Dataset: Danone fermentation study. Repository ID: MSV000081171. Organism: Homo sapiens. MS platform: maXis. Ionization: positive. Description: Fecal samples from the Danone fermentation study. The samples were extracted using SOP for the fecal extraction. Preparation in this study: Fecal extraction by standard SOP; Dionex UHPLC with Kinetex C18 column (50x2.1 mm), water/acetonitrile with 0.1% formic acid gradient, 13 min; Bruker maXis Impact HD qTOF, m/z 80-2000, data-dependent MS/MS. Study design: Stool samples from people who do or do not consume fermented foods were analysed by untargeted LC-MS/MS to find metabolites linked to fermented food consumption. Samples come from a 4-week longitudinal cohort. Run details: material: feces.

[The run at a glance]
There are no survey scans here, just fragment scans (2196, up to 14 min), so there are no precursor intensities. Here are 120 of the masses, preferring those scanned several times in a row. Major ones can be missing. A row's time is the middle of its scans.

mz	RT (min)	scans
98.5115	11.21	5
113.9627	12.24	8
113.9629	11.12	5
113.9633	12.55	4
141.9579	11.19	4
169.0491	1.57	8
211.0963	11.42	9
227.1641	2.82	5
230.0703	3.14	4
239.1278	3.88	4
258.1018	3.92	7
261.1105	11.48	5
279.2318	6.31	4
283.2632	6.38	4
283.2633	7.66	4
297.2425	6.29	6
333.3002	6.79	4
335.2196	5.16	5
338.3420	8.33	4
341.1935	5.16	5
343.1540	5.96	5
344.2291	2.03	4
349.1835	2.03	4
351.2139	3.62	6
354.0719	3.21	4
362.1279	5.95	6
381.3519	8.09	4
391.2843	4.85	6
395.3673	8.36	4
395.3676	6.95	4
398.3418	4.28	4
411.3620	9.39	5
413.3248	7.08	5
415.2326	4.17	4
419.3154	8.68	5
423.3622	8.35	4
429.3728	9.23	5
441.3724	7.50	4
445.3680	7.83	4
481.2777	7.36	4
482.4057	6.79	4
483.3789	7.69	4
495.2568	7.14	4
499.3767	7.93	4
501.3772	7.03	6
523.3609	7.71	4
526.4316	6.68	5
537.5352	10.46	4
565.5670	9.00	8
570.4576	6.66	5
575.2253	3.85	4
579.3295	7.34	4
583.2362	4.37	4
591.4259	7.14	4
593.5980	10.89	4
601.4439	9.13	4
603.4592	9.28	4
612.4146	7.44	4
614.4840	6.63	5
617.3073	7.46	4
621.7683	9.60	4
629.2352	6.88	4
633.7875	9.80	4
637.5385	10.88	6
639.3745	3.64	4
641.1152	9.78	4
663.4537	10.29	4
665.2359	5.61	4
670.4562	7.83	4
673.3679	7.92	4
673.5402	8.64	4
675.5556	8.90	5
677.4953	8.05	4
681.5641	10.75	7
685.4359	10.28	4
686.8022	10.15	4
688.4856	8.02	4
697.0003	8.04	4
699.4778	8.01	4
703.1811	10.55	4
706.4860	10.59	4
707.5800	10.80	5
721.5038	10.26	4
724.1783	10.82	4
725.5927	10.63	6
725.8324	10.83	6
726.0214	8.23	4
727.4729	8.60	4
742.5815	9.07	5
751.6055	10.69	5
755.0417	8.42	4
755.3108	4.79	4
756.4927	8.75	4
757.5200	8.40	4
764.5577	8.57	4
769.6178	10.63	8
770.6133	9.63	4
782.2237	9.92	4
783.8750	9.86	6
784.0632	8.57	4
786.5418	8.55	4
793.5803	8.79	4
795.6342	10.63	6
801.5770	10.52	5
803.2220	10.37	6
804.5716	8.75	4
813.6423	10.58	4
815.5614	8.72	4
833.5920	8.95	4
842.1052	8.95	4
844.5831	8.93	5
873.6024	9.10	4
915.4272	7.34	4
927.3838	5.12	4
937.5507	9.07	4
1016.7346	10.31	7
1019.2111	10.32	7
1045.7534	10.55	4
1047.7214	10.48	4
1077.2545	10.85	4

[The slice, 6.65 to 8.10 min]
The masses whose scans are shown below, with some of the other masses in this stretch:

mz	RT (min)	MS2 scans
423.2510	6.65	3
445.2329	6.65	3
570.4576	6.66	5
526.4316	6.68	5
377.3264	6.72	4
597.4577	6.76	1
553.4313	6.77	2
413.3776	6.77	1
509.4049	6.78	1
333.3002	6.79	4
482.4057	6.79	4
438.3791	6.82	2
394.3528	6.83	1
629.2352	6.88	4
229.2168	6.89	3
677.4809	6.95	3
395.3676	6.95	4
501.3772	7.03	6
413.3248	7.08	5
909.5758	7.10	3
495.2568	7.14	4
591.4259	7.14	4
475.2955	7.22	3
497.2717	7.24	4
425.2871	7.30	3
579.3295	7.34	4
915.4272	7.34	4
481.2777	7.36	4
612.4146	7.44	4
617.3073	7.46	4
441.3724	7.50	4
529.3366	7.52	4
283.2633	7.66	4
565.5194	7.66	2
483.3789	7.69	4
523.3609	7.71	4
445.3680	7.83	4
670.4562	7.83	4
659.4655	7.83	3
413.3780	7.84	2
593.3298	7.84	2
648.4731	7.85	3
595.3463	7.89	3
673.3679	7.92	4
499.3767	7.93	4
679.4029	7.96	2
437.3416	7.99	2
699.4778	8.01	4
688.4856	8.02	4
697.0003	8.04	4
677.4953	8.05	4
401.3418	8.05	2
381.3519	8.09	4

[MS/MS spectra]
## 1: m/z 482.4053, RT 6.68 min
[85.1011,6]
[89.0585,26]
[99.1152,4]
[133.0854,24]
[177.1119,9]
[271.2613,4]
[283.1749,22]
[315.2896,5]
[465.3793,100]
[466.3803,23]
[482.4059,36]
Likely formula C25H52O7 ([M+NH4]+, ion C25H56NO7+).

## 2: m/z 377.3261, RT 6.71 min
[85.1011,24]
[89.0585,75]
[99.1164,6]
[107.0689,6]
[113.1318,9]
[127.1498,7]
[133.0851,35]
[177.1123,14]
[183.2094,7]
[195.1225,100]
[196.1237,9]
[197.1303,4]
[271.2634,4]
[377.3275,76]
By mass alone: 133.0851 C6H13O3+, 113.1318 C8H17+, 99.1164 C7H15+, 85.1011 C6H13+. Often a marker: 133.0851 (polyethylene glycol unit); isomers are possible. No confident formula. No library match.

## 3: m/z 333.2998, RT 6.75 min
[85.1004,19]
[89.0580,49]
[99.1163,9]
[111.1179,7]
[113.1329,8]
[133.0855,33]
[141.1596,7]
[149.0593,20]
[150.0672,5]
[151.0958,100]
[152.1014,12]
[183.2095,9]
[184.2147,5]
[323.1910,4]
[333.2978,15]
[M+H]+ of C19H40O4; a weak lead is 2-[2-(2-tridecoxyethoxy)ethoxy]ethanol, CCCCCCCCCCCCCOCCOCCOCCO or something close to it. (p = 0.51). Likely class: Organooxygen compounds.
Possible structures for C19H40O4 [M+H]+ (probability): 0.41 2-[2-(2-tridecoxyethoxy)ethoxy]ethanol, CCCCCCCCCCCCCOCCOCCOCCO | 0.59 other
Assigned peaks: 333.2978 = C19H41O4+ precursor | 183.2095 = C13H27+ | 151.0958 = C6H15O4+ | 113.1329 = C8H17+ | 99.1163 = C7H15+ | 85.1004 = C6H13+

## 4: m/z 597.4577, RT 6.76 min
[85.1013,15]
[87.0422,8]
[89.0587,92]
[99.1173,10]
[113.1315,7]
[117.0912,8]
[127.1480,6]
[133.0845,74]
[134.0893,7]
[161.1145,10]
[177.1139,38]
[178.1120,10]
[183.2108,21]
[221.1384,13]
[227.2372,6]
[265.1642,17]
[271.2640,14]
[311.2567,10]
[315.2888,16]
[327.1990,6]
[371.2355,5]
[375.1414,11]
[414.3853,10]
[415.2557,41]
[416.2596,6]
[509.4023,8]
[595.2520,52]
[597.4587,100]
Likely formula C31H64O10 ([M+H]+, ion C31H65O10+).

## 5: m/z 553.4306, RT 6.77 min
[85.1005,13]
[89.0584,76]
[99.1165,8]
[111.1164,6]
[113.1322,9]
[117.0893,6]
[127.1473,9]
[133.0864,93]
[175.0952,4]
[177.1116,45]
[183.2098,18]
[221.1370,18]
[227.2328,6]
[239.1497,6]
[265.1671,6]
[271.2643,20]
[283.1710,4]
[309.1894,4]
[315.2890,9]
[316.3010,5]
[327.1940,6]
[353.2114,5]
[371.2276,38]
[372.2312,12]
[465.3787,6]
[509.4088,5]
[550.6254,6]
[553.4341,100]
By mass alone: 127.1473 C9H19+, 113.1322 C8H17+, 111.1164 C8H15+, 99.1165 C7H15+, 85.1005 C6H13+. No confident formula. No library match.

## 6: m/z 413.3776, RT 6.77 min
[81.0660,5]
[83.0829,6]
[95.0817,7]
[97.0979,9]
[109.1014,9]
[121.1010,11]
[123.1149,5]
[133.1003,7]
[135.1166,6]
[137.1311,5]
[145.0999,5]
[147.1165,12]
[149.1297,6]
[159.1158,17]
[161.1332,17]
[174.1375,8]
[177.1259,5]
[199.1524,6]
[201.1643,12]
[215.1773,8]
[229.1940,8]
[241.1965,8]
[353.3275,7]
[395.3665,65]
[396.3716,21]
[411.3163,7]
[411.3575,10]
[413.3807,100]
Mass differences fit H2O to 395.3665. By mass alone: 147.1165 C11H15+, 135.1166 C10H15+, 133.1003 C10H13+, 121.1010 C9H13+. No confident formula. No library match.

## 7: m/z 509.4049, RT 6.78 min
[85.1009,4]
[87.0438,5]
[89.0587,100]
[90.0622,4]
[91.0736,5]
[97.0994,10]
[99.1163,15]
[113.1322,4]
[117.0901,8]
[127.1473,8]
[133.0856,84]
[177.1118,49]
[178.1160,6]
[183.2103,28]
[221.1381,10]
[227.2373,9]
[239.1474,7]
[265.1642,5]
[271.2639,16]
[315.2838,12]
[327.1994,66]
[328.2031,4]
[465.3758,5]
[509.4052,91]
Likely formula C27H56O8 ([M+H]+, ion C27H57O8+). (p = 0.88).
Possible structures for C27H56O8 [M+H]+ (probability): 0.27 CCCCCCCCCCCCCOCCOCCOCCOCCOCCOCCOCCO | 0.11 CC(C)CCCCCCCCCCOCCOCCOCCOCCOCCOCCOCCO | 0.62 other
Assigned peaks: 509.4052 = C27H57O8+ precursor | 465.3758 = C25H53O7+ | 327.1994 = C14H31O8+ | 265.1642 = C12H25O6+ | 239.1474 = C10H23O6+ | 183.2103 = C13H27+ | 127.1473 = C9H19+ | 117.0901 = C6H13O2+ | 113.1322 = C8H17+ | 99.1163 = C7H15+ | 87.0438 = C4H7O2+ | 85.1009 = C6H13+

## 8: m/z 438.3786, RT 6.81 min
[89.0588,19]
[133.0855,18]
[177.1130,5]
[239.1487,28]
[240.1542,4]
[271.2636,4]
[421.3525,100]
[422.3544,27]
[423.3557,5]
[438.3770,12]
Ion formula C23H52NO6+; adduct and structure open. This scan alone may not settle the call.

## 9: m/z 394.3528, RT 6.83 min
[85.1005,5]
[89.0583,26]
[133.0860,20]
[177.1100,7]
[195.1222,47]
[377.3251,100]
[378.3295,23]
Likely formula C21H44O5 ([M+NH4]+, ion C21H48NO5+). (p = 0.92).
Possible structures for C21H44O5 [M+NH4]+ (probability): 0.26 2-[2-[2-(2-tridecoxyethoxy)ethoxy]ethoxy]ethanol, CCCCCCCCCCCCCOCCOCCOCCOCCO | 0.03 2-[2-[2-[2-(11-methyldodecoxy)ethoxy]ethoxy]ethoxy]ethanol, CC(C)CCCCCCCCCCOCCOCCOCCOCCO | 0.71 other
Assigned peaks: 377.3251 = C21H45O5+ | 195.1222 = C8H19O5+ | 85.1005 = C6H13+

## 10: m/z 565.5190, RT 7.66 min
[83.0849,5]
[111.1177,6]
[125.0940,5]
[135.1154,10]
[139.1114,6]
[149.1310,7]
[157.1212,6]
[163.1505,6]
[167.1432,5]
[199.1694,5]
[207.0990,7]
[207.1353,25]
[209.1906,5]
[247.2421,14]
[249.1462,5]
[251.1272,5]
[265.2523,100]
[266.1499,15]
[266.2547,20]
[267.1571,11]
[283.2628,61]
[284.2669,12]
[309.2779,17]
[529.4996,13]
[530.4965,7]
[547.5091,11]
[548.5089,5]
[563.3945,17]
Ion formula C36H69O4+; adduct and structure open. (p = 1.00). Likely class: Fatty Acyls.
Assigned peaks: 309.2779 = C20H37O2+ | 283.2628 = C18H35O2+ | 265.2523 = C18H33O+ | 247.2421 = C18H31+ | 199.1694 = C12H23O2+ | 167.1432 = C11H19O+ | 157.1212 = C9H17O2+ | 139.1114 = C9H15O+ | 135.1154 = C10H15+ | 83.0849 = C6H11+

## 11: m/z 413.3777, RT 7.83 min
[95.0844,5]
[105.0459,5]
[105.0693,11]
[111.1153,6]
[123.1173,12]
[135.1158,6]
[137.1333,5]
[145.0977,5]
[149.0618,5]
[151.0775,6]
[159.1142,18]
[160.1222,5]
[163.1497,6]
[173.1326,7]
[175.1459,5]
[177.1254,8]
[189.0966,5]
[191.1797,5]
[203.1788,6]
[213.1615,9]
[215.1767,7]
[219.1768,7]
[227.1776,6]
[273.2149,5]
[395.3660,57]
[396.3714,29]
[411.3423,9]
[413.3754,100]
Ion formula C29H49O+; adduct and structure open. (p = 0.99).
Possible structures for C29H48O [M+H]+ (probability): 0.12 4,4-dimethyl-5alpha-cholesta-8,24-dien-3beta-ol, CC(C)=CCCC(C)C1CCC2C3=C(CCC21C)C1(C)CCC(O)C(C)(C)C1CC3 | 0.07 CC(C)=CCCC(C)C1CCC2=C3CCC4C(C)(C)C(O)CCC4(C)C3CCC21C | 0.04 CC(C)=CCCCC1CCC2(C)C3=C(CCC12C)C1(C)CCC(O)C(C)(C)C1CC3 | 0.77 other
Assigned peaks: 413.3754 = C29H49O+ precursor | 395.3660 = C29H47+ | 203.1788 = C15H23+ | 191.1797 = C14H23+ | 173.1326 = C13H17+ | 135.1158 = C10H15+ | 123.1173 = C9H15+ | 105.0693 = C8H9+ | 95.0844 = C7H11+

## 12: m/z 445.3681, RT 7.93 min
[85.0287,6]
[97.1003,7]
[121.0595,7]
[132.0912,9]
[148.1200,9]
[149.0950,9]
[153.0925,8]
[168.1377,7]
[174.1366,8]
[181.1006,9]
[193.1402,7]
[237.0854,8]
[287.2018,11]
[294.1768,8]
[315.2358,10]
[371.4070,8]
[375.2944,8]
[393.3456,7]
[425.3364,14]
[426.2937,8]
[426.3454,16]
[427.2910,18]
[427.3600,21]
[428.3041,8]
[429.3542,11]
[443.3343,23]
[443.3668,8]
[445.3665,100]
Ion formula probably C29H49O3+. This scan alone may not settle the call.

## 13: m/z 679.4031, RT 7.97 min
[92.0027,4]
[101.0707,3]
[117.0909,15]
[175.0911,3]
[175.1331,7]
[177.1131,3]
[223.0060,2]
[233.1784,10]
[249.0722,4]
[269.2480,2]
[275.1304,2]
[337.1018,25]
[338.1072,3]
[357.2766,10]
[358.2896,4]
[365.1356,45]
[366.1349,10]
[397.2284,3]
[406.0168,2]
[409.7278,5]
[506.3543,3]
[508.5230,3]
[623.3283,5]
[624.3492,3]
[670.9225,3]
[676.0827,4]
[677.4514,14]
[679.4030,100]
Ion formula probably C37H59O11+. This scan alone may not settle the call.

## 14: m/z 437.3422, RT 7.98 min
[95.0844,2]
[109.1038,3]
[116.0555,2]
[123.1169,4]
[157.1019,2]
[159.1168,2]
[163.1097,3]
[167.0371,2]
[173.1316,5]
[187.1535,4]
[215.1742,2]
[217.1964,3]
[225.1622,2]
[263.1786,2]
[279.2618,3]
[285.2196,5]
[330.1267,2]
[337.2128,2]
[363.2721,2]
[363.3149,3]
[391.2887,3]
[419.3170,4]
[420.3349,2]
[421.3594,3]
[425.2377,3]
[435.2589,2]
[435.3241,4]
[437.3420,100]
Ion formula probably C30H45O2+. This scan alone may not settle the call.

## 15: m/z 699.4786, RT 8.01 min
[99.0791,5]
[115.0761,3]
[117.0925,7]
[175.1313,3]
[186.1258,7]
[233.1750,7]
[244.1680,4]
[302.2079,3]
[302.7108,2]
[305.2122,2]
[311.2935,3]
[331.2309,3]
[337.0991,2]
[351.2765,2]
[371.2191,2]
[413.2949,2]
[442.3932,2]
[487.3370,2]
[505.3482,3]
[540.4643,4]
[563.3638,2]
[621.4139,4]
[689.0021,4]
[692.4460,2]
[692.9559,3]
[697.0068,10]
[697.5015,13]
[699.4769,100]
Ion formula probably C40H68NaO8+. This ion alone may not settle the call.

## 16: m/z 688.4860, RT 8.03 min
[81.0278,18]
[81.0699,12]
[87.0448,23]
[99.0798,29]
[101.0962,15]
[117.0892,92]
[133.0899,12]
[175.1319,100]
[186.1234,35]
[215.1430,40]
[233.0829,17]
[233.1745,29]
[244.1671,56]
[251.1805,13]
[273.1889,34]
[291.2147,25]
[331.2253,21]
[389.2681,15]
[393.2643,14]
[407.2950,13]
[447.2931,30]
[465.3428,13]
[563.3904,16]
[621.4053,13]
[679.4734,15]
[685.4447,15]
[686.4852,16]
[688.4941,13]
By mass alone: 101.0962 C6H13O+, 99.0798 C6H11O+, 81.0699 C6H9+. No confident formula. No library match.

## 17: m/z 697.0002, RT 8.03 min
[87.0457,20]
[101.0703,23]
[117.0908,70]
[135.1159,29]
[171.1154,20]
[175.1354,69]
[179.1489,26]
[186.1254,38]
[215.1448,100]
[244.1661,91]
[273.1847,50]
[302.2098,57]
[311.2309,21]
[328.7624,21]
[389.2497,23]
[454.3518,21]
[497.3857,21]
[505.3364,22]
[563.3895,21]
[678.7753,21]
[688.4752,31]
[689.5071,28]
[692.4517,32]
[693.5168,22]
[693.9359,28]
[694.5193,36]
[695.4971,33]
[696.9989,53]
By mass alone: 117.0908 C6H13O2+, 101.0703 C4H9N2O+. No confident formula. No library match.

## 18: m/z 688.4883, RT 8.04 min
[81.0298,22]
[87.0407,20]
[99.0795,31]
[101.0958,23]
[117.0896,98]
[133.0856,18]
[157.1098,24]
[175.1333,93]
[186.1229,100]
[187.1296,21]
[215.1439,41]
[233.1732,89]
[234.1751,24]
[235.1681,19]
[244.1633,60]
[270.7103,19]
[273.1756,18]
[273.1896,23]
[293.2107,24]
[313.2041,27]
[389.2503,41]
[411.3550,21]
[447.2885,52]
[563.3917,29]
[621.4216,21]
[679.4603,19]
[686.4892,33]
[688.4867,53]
By mass alone: 133.0856 C6H13O3+, 101.0958 C6H13O+. Often a marker: 133.0856 (polyethylene glycol unit); isomers are possible. No confident formula. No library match.

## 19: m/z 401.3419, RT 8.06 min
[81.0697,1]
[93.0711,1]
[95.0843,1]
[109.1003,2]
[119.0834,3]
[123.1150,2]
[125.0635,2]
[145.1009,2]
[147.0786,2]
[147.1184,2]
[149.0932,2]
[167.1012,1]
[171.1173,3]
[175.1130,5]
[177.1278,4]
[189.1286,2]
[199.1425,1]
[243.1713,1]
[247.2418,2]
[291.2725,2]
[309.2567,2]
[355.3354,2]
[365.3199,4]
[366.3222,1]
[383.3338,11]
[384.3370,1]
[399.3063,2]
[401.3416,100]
Ion formula C27H45O2+; adduct and structure open.

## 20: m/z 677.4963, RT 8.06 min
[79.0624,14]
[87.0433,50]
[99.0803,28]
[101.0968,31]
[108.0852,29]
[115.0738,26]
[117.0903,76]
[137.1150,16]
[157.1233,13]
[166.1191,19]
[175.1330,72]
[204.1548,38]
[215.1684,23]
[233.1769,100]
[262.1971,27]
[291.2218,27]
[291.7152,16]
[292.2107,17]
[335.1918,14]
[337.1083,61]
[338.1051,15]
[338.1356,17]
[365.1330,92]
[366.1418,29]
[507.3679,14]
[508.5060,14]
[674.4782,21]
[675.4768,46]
Ion formula probably C40H69O8+. This scan alone may not settle the call.

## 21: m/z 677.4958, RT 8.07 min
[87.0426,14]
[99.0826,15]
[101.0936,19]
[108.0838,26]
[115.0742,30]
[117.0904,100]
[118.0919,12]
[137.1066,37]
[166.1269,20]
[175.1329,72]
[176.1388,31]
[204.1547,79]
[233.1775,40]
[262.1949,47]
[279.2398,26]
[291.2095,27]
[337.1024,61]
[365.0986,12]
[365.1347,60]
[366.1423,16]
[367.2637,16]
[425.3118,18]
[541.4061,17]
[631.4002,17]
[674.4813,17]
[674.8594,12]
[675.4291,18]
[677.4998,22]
Ion formula probably C40H69O8+. This scan alone may not settle the call.

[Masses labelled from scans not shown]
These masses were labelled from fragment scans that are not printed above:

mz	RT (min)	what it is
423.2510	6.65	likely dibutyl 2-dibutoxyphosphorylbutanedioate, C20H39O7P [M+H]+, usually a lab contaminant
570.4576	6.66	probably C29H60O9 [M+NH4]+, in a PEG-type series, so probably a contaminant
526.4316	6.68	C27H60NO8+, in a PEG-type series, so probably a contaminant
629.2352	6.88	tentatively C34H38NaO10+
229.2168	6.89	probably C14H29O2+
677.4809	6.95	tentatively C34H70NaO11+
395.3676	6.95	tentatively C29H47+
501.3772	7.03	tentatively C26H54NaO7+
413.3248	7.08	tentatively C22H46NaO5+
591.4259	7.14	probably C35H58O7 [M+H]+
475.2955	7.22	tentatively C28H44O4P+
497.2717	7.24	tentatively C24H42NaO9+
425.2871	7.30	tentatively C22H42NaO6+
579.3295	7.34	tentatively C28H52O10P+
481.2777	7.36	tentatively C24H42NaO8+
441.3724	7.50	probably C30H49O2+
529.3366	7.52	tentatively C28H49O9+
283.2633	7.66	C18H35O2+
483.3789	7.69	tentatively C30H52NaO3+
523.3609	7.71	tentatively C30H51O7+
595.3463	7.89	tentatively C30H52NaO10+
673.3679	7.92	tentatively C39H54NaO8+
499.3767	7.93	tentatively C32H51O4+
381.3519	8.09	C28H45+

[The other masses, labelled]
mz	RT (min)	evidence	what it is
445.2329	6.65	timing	probably [M+Na]+ of the molecule that gives 423.2510 (likely dibutyl 2-dibutoxyphosphorylbutanedioate), usually a lab contaminant
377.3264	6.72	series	probably an ethoxylated polymer, in a series with steps of C2H4O
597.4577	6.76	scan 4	probably C31H64O10 [M+H]+, in a PEG-type series, so probably a contaminant
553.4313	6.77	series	probably an ethoxylated polymer, in a series with steps of C2H4O
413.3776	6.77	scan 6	unlabelled
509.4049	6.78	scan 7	probably C27H56O8 [M+H]+, in a PEG-type series, so probably a contaminant
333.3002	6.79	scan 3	tentatively 2-[2-(2-tridecoxyethoxy)ethoxy]ethanol or an isomer, C19H40O4 [M+H]+, usually a lab contaminant
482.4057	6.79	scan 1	probably C25H52O7 [M+NH4]+, in a PEG-type series, so probably a contaminant
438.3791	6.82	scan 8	probably C23H52NO6+, in a PEG-type series, so probably a contaminant
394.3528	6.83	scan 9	probably C21H44O5 [M+NH4]+, in a PEG-type series, so probably a contaminant
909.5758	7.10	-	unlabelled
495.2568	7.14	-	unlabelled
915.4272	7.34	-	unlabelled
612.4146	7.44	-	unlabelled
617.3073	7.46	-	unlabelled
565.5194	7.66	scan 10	C36H69O4+
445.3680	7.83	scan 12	tentatively C29H49O3+
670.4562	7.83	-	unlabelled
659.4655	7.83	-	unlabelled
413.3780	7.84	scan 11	C29H49O+
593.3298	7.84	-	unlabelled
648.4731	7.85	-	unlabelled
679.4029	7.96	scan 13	tentatively C37H59O11+
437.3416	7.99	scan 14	tentatively C30H45O2+
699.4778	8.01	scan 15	tentatively C40H68NaO8+
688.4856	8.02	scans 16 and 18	unlabelled
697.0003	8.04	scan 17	unlabelled
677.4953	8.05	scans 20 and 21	tentatively C40H69O8+
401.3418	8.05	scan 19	probably C27H45O2+

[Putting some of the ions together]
- At 6.65 min, 2 masses probably come from one molecule, likely dibutyl 2-dibutoxyphosphorylbutanedioate (C20H39O7P), usually a lab contaminant: 423.2510 [M+H]+ and 445.2329 [M+Na]+.